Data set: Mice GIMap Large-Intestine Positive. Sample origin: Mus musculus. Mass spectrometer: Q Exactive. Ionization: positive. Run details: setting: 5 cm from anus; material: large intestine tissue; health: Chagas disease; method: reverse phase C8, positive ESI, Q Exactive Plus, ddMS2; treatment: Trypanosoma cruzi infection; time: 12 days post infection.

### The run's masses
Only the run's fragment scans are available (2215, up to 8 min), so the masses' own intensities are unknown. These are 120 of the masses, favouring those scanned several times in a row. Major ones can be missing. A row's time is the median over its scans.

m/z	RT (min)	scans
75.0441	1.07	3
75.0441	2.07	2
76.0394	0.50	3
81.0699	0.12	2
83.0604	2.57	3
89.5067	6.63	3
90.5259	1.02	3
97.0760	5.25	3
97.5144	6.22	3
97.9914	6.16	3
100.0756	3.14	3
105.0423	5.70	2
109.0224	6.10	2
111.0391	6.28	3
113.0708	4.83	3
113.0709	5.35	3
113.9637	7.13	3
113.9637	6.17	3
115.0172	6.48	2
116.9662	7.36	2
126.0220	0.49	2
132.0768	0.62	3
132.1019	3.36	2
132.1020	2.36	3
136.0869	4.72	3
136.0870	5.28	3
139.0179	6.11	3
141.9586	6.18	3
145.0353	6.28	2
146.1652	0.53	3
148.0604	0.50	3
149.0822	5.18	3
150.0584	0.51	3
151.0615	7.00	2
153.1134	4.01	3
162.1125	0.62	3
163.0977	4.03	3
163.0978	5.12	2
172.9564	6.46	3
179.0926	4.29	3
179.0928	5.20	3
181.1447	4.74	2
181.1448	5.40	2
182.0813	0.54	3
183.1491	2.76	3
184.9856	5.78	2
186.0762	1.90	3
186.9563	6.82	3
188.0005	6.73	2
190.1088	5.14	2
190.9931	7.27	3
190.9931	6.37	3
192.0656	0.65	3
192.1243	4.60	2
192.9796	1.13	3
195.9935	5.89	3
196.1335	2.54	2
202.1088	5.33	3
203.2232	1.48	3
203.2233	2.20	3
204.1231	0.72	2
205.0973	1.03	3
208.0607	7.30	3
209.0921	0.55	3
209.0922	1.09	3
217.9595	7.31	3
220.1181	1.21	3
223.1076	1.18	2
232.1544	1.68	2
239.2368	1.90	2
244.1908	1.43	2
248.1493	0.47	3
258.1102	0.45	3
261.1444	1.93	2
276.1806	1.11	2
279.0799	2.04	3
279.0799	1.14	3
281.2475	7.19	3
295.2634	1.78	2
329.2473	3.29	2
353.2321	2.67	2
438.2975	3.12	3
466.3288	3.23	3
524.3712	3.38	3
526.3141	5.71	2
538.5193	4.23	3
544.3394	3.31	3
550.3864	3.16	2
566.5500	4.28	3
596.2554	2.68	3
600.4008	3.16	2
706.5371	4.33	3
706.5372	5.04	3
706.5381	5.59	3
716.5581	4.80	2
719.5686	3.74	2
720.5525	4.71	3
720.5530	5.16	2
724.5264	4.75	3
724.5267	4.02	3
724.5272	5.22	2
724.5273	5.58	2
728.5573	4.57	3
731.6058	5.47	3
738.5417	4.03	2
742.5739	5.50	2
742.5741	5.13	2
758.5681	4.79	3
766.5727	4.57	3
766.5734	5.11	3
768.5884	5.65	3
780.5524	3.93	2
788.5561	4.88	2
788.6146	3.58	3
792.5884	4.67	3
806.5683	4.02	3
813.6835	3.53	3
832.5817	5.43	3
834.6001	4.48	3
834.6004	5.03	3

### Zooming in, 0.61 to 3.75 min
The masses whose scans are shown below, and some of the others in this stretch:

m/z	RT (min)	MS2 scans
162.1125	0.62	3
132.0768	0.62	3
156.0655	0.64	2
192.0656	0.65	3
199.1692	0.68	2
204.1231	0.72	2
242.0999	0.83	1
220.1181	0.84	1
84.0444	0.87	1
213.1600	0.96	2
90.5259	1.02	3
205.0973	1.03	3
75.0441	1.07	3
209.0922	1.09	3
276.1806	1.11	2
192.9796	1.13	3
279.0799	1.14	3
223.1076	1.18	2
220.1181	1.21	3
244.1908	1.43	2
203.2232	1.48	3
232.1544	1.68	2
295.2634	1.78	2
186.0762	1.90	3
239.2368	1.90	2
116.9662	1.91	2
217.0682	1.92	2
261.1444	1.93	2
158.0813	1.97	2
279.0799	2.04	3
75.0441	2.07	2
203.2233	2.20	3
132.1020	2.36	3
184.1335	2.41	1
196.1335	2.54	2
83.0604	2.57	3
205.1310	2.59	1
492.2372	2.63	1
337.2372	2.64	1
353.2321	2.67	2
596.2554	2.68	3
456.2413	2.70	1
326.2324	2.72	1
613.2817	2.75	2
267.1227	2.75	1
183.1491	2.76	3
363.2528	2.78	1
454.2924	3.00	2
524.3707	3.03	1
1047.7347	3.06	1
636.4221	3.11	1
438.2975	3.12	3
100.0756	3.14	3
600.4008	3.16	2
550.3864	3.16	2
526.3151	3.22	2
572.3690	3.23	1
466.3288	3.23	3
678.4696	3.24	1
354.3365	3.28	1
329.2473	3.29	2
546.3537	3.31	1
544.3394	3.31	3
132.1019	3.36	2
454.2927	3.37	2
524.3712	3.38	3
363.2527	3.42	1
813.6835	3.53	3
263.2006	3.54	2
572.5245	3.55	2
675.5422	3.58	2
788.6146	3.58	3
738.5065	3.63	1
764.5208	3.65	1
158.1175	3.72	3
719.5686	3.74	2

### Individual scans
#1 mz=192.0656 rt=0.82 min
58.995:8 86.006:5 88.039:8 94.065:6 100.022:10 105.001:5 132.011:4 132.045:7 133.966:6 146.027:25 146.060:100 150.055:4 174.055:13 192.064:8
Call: Ion formula C10H10NO3+; adduct and structure open. Possibly formed in the source. Confidence 1.00.
Fragment ions: m/z 88.039 C3H6NO2+; m/z 94.065 C6H8N+ (loss of C4H2O3); m/z 132.045 C8H6NO+ (loss of C2H4O2); m/z 146.060 C9H8NO+ (loss of CH2O2); m/z 150.055 C8H8NO2+ (loss of C2H2O); m/z 174.055 C10H8NO2+ (loss of H2O); m/z 192.064 C10H10NO3+ precursor

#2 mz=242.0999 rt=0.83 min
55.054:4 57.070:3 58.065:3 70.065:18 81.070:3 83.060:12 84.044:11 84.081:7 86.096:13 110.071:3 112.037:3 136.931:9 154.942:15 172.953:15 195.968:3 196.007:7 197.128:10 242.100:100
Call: Likely formula C9H17NO5 ([M+Na]+, ion C9H17NNaO5+). Confidence 0.95.
Chance of each structure for C9H17NO5 [M+Na]+: pantothenic acid, CC(C)(CO)C(O)C(=O)NCCC(=O)O, p=0.36; CC(C)(CO)C(O)C(=O)OCCC(N)=O, p=0.04; none of these, p=0.60
Fragment ions: m/z 55.054 C4H7+; m/z 57.070 C4H9+; m/z 58.065 C3H8N+; m/z 70.065 C4H8N+; m/z 81.070 C6H9+; m/z 84.044 C4H6NO+; m/z 84.081 C5H10N+; m/z 86.096 C5H12N+; m/z 112.037 C3H7NNaO2+; m/z 242.100 C9H17NNaO5+ precursor

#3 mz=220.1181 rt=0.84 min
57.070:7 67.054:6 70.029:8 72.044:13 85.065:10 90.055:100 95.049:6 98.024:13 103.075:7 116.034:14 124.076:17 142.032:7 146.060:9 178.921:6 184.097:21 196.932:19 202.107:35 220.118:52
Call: Appears at about the same time as scan 2, and together they fit one molecule, C9H17NO5, as [M+Na]+ there and [M+H]+ here. C9H17NO5, [M+H]+: pantothenic acid or an isomer (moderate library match). CC(C)(CO)C(O)C(=O)NCCC(=O)O. Belongs to Organic oxygen compounds > Organooxygen compounds.
Fragment ions: m/z 57.070 C4H9+; m/z 67.054 C5H7+; m/z 70.029 C3H4NO+; m/z 72.044 C3H6NO+; m/z 85.065 C5H9O+; m/z 90.055 C3H8NO2+; m/z 95.049 C6H7O+; m/z 98.024 C4H4NO2+; m/z 103.075 C5H11O2+; m/z 116.034 C4H6NO3+; m/z 124.076 C7H10NO+; m/z 184.097 C9H14NO3+ (loss of 2 H2O); m/z 202.107 C9H16NO4+ (loss of H2O); m/z 220.118 C9H18NO5+ precursor

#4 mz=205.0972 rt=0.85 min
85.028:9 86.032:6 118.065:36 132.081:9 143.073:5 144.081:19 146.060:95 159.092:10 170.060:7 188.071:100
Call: [M+H]+ of Tryptophan (C11H12N2O2); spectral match. NC(Cc1c[nH]c2ccccc12)C(=O)O.
Fragment ions: m/z 118.065 C8H8N+ from *c1c[nH]c2ccccc12; m/z 132.081 C9H10N+ from *Cc1c[nH]c2ccccc12; m/z 144.081 C10H10N+ (loss of CH3NO2); m/z 146.060 C9H8NO+ (loss of C2H5NO); m/z 159.092 C10H11N2+ tryptophan immonium; m/z 170.060 C11H8NO+ (loss of H2O + NH3); m/z 188.071 C11H10NO2+ (loss of NH3)

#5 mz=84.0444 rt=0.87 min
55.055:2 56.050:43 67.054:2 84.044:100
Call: Ion formula C4H6NO+; adduct and structure open. Possibly formed in the source. Confidence 0.99.
Fragment ions: m/z 56.050 C3H6N+ (loss of CO); m/z 84.044 C4H6NO+ precursor

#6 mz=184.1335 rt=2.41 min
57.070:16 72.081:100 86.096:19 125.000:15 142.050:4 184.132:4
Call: Ion formula C10H18NO2+; adduct and structure open. Confidence 1.00.
Chance of each structure for C10H19NO3 [M+H-H2O]+: Val-C5:0, CCCCC(=O)NC(C(=O)O)C(C)C, p=0.24; CC(C)CC(=O)NC(C(=O)O)C(C)C, p=0.03; none of these, p=0.73
Fragment ions: m/z 57.070 C4H9+; m/z 72.081 C4H10N+; m/z 86.096 C5H12N+ (loss of C5H6O2); m/z 184.132 C10H18NO2+ precursor

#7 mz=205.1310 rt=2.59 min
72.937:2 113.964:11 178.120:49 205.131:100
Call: Ion formula C10H18N2NaO+; adduct and structure open. Confidence 0.94.
Fragment ions: m/z 178.120 C9H17NNaO+ (loss of HCN); m/z 205.131 C10H18N2NaO+ precursor

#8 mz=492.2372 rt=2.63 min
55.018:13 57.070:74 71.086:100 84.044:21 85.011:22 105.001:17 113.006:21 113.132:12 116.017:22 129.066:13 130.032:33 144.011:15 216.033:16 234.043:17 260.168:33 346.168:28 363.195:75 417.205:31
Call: Likely formula C21H37N3O8S ([M+H]+, ion C21H38N3O8S+). Confidence 0.97.
Chance of each structure for C21H37N3O8S [M+H]+: CCCCC(CC)COC(=O)CCSCC(NC(=O)CCC(N)C(=O)O)C(=O)NCC(=O)O (in silico), p=0.13; CCCCCCCCOC(=O)CCSCC(NC(=O)CCC(N)C(=O)O)C(=O)NCC(=O)O (in silico), p=0.04; none of these, p=0.83
Fragment ions: m/z 55.018 C3H3O+; m/z 57.070 C4H9+; m/z 71.086 C5H11+; m/z 84.044 C4H6NO+; m/z 85.011 C4H5S+; m/z 105.001 C3H5O2S+; m/z 113.006 C5H5OS+; m/z 113.132 C8H17+; m/z 116.017 C4H6NOS+; m/z 129.066 C5H9N2O2+; m/z 130.032 C5H8NOS+; m/z 144.011 C5H6NO2S+; m/z 216.033 C8H10NO4S+; m/z 234.043 C8H12NO5S+; m/z 260.168 C13H26NO2S+; m/z 346.168 C16H28NO5S+; m/z 363.195 C16H31N2O5S+; m/z 417.205 C19H33N2O6S+ (loss of C2H5NO2)

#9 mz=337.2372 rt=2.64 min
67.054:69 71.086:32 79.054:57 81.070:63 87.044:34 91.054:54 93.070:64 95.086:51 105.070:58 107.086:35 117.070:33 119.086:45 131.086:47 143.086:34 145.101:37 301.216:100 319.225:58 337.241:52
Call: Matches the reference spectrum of PGB1. Formula C20H32O4, ion [M+H]+, structure C(CCCCC1=C(C=CC(O)CCCCC)CCC1=O)CC(=O)O. Belongs to Lipids and lipid-like molecules > Fatty Acyls.
Fragment ions: m/z 67.054 C5H7+; m/z 79.054 C6H7+; m/z 81.070 C6H9+; m/z 87.044 C4H7O2+ from *CCCC(=O)O; m/z 91.054 C7H7+; m/z 93.070 C7H9+; m/z 95.086 C7H11+; m/z 105.070 C8H9+; m/z 107.086 C8H11+; m/z 117.070 C9H9+; m/z 119.086 C9H11+; m/z 131.086 C10H11+; m/z 143.086 C11H11+; m/z 145.101 C11H13+; m/z 301.216 C20H29O2+ (loss of 2 H2O); m/z 337.241 C20H33O4+ precursor

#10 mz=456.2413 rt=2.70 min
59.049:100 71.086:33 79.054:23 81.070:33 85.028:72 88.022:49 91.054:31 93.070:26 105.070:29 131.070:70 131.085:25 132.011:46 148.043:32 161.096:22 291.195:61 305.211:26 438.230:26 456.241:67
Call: Ion formula C23H38NO6S+; adduct and structure open. Confidence 0.99.
Fragment ions: m/z 59.049 C3H7O+; m/z 71.086 C5H11+; m/z 79.054 C6H7+; m/z 81.070 C6H9+; m/z 85.028 C4H5O2+; m/z 88.022 C3H6NS+; m/z 91.054 C7H7+; m/z 93.070 C7H9+; m/z 105.070 C8H9+; m/z 131.070 C6H11O3+; m/z 131.085 C10H11+; m/z 132.011 C4H6NO2S+; m/z 148.043 C5H10NO2S+; m/z 161.096 C11H13O+; m/z 291.195 C18H27O3+; m/z 305.211 C19H29O3+; m/z 438.230 C23H36NO5S+ (loss of H2O); m/z 456.241 C23H38NO6S+ precursor

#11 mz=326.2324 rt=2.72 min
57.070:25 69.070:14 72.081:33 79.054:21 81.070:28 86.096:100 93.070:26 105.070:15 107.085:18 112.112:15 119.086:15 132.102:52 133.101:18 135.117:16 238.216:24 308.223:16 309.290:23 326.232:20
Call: Ion formula C18H32NO4+; adduct and structure open. Confidence 1.00. Class: Carboxylic acids and derivatives.
Chance of each structure for C18H31NO4 [M+H]+: N-<9,10-dihydrojasmonoyl>-(S)-isoleucine, CCCCCC1C(=O)CCC1CC(=O)NC(C(=O)O)C(C)CC, p=0.21; none of these, p=0.79
Fragment ions: m/z 57.070 C4H9+; m/z 69.070 C5H9+; m/z 72.081 C4H10N+; m/z 79.054 C6H7+; m/z 81.070 C6H9+; m/z 86.096 C5H12N+; m/z 93.070 C7H9+; m/z 105.070 C8H9+; m/z 107.085 C8H11+; m/z 112.112 C7H14N+; m/z 119.086 C9H11+; m/z 132.102 C6H14NO2+; m/z 133.101 C10H13+; m/z 135.117 C10H15+; m/z 238.216 C15H28NO+ (loss of C3H4O3); m/z 308.223 C18H30NO3+ (loss of H2O); m/z 326.232 C18H32NO4+ precursor

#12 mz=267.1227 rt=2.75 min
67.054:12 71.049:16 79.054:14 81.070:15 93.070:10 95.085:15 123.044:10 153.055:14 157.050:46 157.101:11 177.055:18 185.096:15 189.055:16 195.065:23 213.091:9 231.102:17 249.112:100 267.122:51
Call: Ion formula C14H19O5+; adduct and structure open. Confidence 1.00.
Fragment ions: m/z 67.054 C5H7+; m/z 71.049 C4H7O+; m/z 79.054 C6H7+; m/z 81.070 C6H9+; m/z 93.070 C7H9+; m/z 95.085 C7H11+; m/z 123.044 C7H7O2+; m/z 153.055 C8H9O3+; m/z 157.050 C7H9O4+; m/z 157.101 C12H13+; m/z 177.055 C10H9O3+ (loss of C4H10O2); m/z 185.096 C13H13O+; m/z 189.055 C11H9O3+; m/z 195.065 C10H11O4+ (loss of C4H8O); m/z 213.091 C14H13O2+ (loss of 3 H2O); m/z 231.102 C14H15O3+ (loss of 2 H2O); m/z 249.112 C14H17O4+ (loss of H2O); m/z 267.122 C14H19O5+ precursor

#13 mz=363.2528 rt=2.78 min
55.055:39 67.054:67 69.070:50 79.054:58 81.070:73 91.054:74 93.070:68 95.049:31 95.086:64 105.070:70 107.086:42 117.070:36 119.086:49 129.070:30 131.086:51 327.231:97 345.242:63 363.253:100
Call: Ion formula C22H35O4+; adduct and structure open. Confidence 1.00.
Chance of each structure for C22H36O5 [M+H-H2O]+: C=CC(O)(CC=CC1C(O)CC(=O)C1CCCCCCC(=O)O)CCCC, p=0.14; 1a,1b-dihomo-PGE2 (LMFA03010155), CCCCCC(O)C=CC1C(O)CC(=O)C1CC=CCCCCCC(=O)O, p=0.13; CC(C)=CCC(C)C(O)C=CC1C(O)CC(=O)C1CCCCCCC(=O)O, p=0.04; none of these, p=0.69
Fragment ions: m/z 55.055 C4H7+; m/z 67.054 C5H7+; m/z 69.070 C5H9+; m/z 79.054 C6H7+; m/z 81.070 C6H9+; m/z 91.054 C7H7+; m/z 93.070 C7H9+; m/z 95.049 C6H7O+; m/z 95.086 C7H11+; m/z 105.070 C8H9+; m/z 107.086 C8H11+; m/z 117.070 C9H9+; m/z 119.086 C9H11+; m/z 129.070 C10H9+; m/z 131.086 C10H11+; m/z 327.231 C22H31O2+ (loss of 2 H2O); m/z 345.242 C22H33O3+ (loss of H2O); m/z 363.253 C22H35O4+ precursor

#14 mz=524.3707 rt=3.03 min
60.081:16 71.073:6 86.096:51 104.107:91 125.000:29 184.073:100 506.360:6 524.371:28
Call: Lipid: LPC 18:0 (C26H54NO7P, [M+H]+). Branching and the place of the chain on the backbone are not determined.
Fragment ions: m/z 60.081 C3H10N+; m/z 86.096 C5H12N+; m/z 104.107 C5H14NO+; m/z 125.000 C2H6O4P+; m/z 184.073 C5H15NO4P+; m/z 506.360 C26H53NO6P+ (loss of H2O); m/z 524.371 C26H55NO7P+ precursor

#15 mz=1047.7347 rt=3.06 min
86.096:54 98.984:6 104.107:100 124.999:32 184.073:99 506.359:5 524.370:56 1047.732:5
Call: Appears at about the same time as scan 14, and the two masses fit one molecule, C26H54NO7P, as [M+H]+ there and [2M+H]+ here. So this ion is probably C52H109N2O14P2+.
Fragment ions: m/z 86.096 C5H12N+; m/z 98.984 H4O4P+; m/z 104.107 C5H14NO+; m/z 124.999 C2H6O4P+; m/z 184.073 C5H15NO4P+; m/z 506.359 C26H53NO6P+; m/z 1047.732 C52H109N2O14P2+ precursor

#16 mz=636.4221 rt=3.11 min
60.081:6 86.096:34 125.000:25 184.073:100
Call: Ion formula C32H63NO9P+; adduct and structure open. Confidence 0.99. Class: Glycerophospholipids.
Fragment ions: m/z 60.081 C3H10N+; m/z 86.096 C5H12N+; m/z 125.000 C2H6O4P+; m/z 184.073 C5H15NO4P+

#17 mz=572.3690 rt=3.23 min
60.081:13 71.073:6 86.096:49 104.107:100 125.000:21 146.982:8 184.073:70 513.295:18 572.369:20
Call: Lipid LPC 20:1 (C28H56NO7P, [M+Na]+); chains and positions are not fixed. Another ion of the same compound would help confirm this. Confidence 0.91.
Fragment ions: m/z 60.081 C3H10N+; m/z 86.096 C5H12N+; m/z 104.107 C5H14NO+; m/z 146.982 C2H5NaO4P+; m/z 513.295 C25H47NaO7P+ (loss of C3H9N); m/z 572.369 C28H56NNaO7P+ precursor

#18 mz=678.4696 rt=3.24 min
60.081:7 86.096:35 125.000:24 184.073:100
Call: Ion formula C35H69NO9P+; adduct and structure open. Confidence 0.98. Class: Glycerophospholipids.
Fragment ions: m/z 60.081 C3H10N+; m/z 86.096 C5H12N+; m/z 125.000 C2H6O4P+; m/z 184.073 C5H15NO4P+

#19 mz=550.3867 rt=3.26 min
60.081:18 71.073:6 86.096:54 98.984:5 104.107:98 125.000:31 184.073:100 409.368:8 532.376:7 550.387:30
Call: Elutes with scan 17, and together they fit one molecule, C28H56NO7P, as [M+Na]+ there and [M+H]+ here. So this ion is probably C28H57NO7P+.
Fragment ions: m/z 60.081 C3H10N+; m/z 86.096 C5H12N+; m/z 98.984 H4O4P+; m/z 104.107 C5H14NO+; m/z 125.000 C2H6O4P+; m/z 184.073 C5H15NO4P+; m/z 409.368 C26H49O3+; m/z 532.376 C28H55NO6P+ (loss of H2O); m/z 550.387 C28H57NO7P+ precursor

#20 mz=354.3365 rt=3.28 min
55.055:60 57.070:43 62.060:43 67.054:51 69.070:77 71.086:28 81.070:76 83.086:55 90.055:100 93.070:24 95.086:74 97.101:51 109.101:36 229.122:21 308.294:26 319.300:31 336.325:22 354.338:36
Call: N-acylethanolamine; NAE 20:1; C22H43NO2; [M+H]+.
Fragment ions: m/z 55.055 C4H7+; m/z 57.070 C4H9+; m/z 62.060 C2H8NO+; m/z 67.054 C5H7+; m/z 69.070 C5H9+; m/z 71.086 C5H11+; m/z 81.070 C6H9+; m/z 83.086 C6H11+; m/z 90.055 C3H8NO2+; m/z 93.070 C7H9+; m/z 95.086 C7H11+; m/z 97.101 C7H13+; m/z 109.101 C8H13+; m/z 308.294 C20H38NO+ (loss of C2H6O); m/z 319.300 C22H39O+ (loss of H2O + NH3); m/z 336.325 C22H42NO+ (loss of H2O); m/z 354.338 C22H44NO2+ precursor

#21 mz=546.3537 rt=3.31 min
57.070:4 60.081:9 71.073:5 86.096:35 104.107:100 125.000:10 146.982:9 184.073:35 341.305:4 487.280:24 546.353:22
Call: [M+Na]+ of C26H54NO7P. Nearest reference: LPC 18:0; the fit is partial. Compound class: lysophosphatidylcholine.
Fragment ions: m/z 57.070 C4H9+; m/z 60.081 C3H10N+; m/z 86.096 C5H12N+; m/z 104.107 C5H14NO+; m/z 146.982 C2H5NaO4P+; m/z 341.305 C21H41O3+; m/z 487.280 C23H45NaO7P+ (loss of C3H9N); m/z 546.353 C26H54NNaO7P+ precursor

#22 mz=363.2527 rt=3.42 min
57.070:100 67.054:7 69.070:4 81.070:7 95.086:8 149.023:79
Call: Ion formula C22H35O4+; adduct and structure open. Confidence 1.00. Class: Benzene and substituted derivatives.
Fragment ions: m/z 57.070 C4H9+; m/z 67.054 C5H7+; m/z 69.070 C5H9+; m/z 81.070 C6H9+; m/z 95.086 C7H11+; m/z 149.023 C8H5O3+

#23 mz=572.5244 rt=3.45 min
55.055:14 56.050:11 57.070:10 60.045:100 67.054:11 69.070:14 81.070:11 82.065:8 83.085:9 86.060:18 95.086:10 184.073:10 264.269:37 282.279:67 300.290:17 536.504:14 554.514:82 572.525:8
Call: Ion formula C34H70NO5+; adduct and structure open. Confidence 1.00. Class: Sphingolipids.
Fragment ions: m/z 55.055 C4H7+; m/z 56.050 C3H6N+; m/z 57.070 C4H9+; m/z 60.045 C2H6NO+; m/z 67.054 C5H7+; m/z 69.070 C5H9+; m/z 81.070 C6H9+; m/z 82.065 C5H8N+; m/z 83.085 C6H11+; m/z 86.060 C4H8NO+; m/z 95.086 C7H11+; m/z 264.269 C18H34N+; m/z 282.279 C18H36NO+; m/z 300.290 C18H38NO2+; m/z 536.504 C34H66NO3+ (loss of 2 H2O); m/z 554.514 C34H68NO4+ (loss of H2O); m/z 572.525 C34H70NO5+ precursor

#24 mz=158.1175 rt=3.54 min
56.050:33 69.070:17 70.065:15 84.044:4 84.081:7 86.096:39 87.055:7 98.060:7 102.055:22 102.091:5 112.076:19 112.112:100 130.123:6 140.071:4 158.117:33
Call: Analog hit: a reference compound | CCC(=O)NC(C(=O)O)C(C)C | [M+H]+ | delta -15.9949 | -O. Formula C8H15NO2, [M+H]+. The formula is firmer than the structure.
Fragment ions: m/z 56.050 C3H6N+; m/z 69.070 C5H9+ (loss of C3H7NO2); m/z 70.065 C4H8N+ (loss of C4H8O2); m/z 84.044 C4H6NO+ (loss of C4H10O); m/z 84.081 C5H10N+ (loss of C3H6O2); m/z 86.096 C5H12N+ (loss of C3H4O2); m/z 98.060 C5H8NO+ (loss of C3H8O); m/z 102.055 C4H8NO2+ (loss of C4H8); m/z 102.091 C5H12NO+ (loss of C3H4O); m/z 112.076 C6H10NO+ (loss of C2H6O); m/z 112.112 C7H14N+ (loss of CH2O2); m/z 130.123 C7H16NO+ (loss of CO); m/z 158.117 C8H16NO2+ precursor

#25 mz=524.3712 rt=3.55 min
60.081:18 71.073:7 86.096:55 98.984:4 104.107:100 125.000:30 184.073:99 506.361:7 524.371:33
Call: This mass peaks at the same time as that of scan 21, and together they fit one molecule, C26H54NO7P, as [M+Na]+ there and [M+H]+ here. Lipid: LPC 18:0 (C26H54NO7P, [M+H]+).
Fragment ions: m/z 60.081 C3H10N+; m/z 86.096 C5H12N+; m/z 98.984 H4O4P+; m/z 104.107 C5H14NO+; m/z 125.000 C2H6O4P+; m/z 184.073 C5H15NO4P+; m/z 506.361 C26H53NO6P+ (loss of H2O); m/z 524.371 C26H55NO7P+ precursor

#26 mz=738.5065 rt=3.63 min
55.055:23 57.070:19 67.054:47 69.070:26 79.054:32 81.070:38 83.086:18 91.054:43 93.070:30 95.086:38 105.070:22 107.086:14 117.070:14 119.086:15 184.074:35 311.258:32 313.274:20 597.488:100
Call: Ion formula C41H73NO8P+; adduct and structure open. Confidence 0.98. Class: Glycerophospholipids.
Fragment ions: m/z 55.055 C4H7+; m/z 57.070 C4H9+; m/z 67.054 C5H7+; m/z 69.070 C5H9+; m/z 79.054 C6H7+; m/z 81.070 C6H9+; m/z 83.086 C6H11+; m/z 91.054 C7H7+; m/z 93.070 C7H9+; m/z 95.086 C7H11+; m/z 105.070 C8H9+; m/z 107.086 C8H11+; m/z 117.070 C9H9+; m/z 119.086 C9H11+; m/z 184.074 C5H15NO4P+; m/z 311.258 C19H35O3+; m/z 313.274 C19H37O3+; m/z 597.488 C39H65O4+

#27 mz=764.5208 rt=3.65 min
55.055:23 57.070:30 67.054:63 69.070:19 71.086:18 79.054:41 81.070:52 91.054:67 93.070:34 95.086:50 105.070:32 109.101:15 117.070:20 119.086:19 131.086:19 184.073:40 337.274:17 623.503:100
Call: Ion formula C43H75NO8P+; adduct and structure open. Confidence 0.99. Class: Glycerophospholipids.
Fragment ions: m/z 55.055 C4H7+; m/z 57.070 C4H9+; m/z 67.054 C5H7+; m/z 69.070 C5H9+; m/z 71.086 C5H11+; m/z 79.054 C6H7+; m/z 81.070 C6H9+; m/z 91.054 C7H7+; m/z 93.070 C7H9+; m/z 95.086 C7H11+; m/z 105.070 C8H9+; m/z 109.101 C8H13+; m/z 117.070 C9H9+; m/z 119.086 C9H11+; m/z 131.086 C10H11+; m/z 184.073 C5H15NO4P+; m/z 337.274 C21H37O3+; m/z 623.503 C41H67O4+

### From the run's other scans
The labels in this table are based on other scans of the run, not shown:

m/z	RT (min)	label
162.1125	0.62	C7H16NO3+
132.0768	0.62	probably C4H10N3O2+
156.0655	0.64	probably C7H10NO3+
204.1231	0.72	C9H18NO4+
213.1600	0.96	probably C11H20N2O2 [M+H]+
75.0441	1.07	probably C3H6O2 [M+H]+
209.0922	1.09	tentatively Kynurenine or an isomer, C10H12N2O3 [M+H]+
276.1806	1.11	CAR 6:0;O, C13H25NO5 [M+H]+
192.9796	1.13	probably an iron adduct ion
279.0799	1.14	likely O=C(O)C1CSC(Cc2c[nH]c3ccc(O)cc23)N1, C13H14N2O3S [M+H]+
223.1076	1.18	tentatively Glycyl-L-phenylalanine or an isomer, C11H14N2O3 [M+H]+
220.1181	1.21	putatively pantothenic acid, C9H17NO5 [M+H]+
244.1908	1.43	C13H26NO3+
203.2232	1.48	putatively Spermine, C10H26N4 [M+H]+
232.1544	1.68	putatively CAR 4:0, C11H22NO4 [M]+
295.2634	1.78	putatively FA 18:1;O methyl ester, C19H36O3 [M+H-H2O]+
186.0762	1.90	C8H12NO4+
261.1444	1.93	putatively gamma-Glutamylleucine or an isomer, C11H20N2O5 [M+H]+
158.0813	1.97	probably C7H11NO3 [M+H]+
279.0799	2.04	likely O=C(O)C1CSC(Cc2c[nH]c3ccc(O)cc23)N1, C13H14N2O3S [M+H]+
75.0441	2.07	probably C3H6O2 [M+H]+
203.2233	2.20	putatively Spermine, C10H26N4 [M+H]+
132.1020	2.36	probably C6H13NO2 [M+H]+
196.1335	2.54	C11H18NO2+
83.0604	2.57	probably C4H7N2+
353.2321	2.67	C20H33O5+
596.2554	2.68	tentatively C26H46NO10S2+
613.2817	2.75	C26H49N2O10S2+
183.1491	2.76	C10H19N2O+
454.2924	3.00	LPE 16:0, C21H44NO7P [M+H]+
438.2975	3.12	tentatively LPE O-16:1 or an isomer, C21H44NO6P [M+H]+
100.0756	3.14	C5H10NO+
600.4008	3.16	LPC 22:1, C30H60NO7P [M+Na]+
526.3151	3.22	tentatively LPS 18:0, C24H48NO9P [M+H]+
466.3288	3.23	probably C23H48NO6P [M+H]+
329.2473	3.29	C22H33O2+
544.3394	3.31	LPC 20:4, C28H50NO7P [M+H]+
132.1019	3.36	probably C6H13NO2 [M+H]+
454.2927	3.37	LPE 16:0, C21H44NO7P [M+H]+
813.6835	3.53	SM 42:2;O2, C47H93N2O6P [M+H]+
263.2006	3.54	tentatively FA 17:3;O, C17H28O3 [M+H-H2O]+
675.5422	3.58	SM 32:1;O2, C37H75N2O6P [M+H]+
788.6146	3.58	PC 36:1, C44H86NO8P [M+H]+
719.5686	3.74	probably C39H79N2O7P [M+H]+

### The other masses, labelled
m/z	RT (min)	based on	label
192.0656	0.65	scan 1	C10H10NO3+
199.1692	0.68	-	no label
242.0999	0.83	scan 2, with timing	probably [M+Na]+ of the molecule that gives 220.1181 (tentatively pantothenic acid or an isomer)
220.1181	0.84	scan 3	tentatively pantothenic acid or an isomer, C9H17NO5 [M+H]+
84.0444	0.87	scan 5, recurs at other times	C4H6NO+ (perhaps background, or a peak's tail)
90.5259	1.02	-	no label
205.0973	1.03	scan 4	putatively Tryptophan, C11H12N2O2 [M+H]+
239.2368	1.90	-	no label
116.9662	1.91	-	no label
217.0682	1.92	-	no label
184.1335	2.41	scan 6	C10H18NO2+
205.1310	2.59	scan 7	C10H18N2NaO+
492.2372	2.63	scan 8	probably C21H37N3O8S [M+H]+
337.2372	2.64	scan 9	putatively PGB1, C20H32O4 [M+H]+
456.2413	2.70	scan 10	C23H38NO6S+
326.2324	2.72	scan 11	C18H32NO4+
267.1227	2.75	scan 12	C14H19O5+
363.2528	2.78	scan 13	C22H35O4+
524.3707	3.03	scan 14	LPC 18:0, C26H54NO7P [M+H]+
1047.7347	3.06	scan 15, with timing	probably [2M+H]+ of the molecule that gives 524.3707 (LPC 18:0)
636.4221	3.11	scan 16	C32H63NO9P+
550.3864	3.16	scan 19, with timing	probably [M+H]+ of the molecule that gives 572.3690 (likely LPC 20:1)
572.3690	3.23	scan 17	likely LPC 20:1, C28H56NO7P [M+Na]+
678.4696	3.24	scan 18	C35H69NO9P+
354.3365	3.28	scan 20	NAE 20:1, C22H43NO2 [M+H]+
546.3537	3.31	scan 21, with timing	probably [M+Na]+ of the molecule that gives 524.3712 (LPC 18:0)
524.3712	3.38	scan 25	LPC 18:0, C26H54NO7P [M+H]+
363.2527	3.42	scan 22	C22H35O4+
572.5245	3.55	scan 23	C34H70NO5+
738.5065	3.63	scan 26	C41H73NO8P+
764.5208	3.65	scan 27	C43H75NO8P+
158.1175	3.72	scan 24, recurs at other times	probably C8H15NO2 [M+H]+ (perhaps background, or a peak's tail)

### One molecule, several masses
- At 0.84 min, 2 masses probably come from one molecule, tentatively pantothenic acid or an isomer (C9H17NO5): 220.1181 [M+H]+ and 242.0999 [M+Na]+.
- At 3.03 min, 2 masses probably come from one molecule, LPC 18:0 (C26H54NO7P): 524.3707 [M+H]+ and 1047.7347 [2M+H]+.
- At 3.23 min, 2 masses probably come from one molecule, likely LPC 20:1 (C28H56NO7P): 572.3690 [M+Na]+ and 550.3864 [M+H]+.
- At 3.38 min, 2 masses probably come from one molecule, LPC 18:0 (C26H54NO7P): 524.3712 [M+H]+ and 546.3537 [M+Na]+.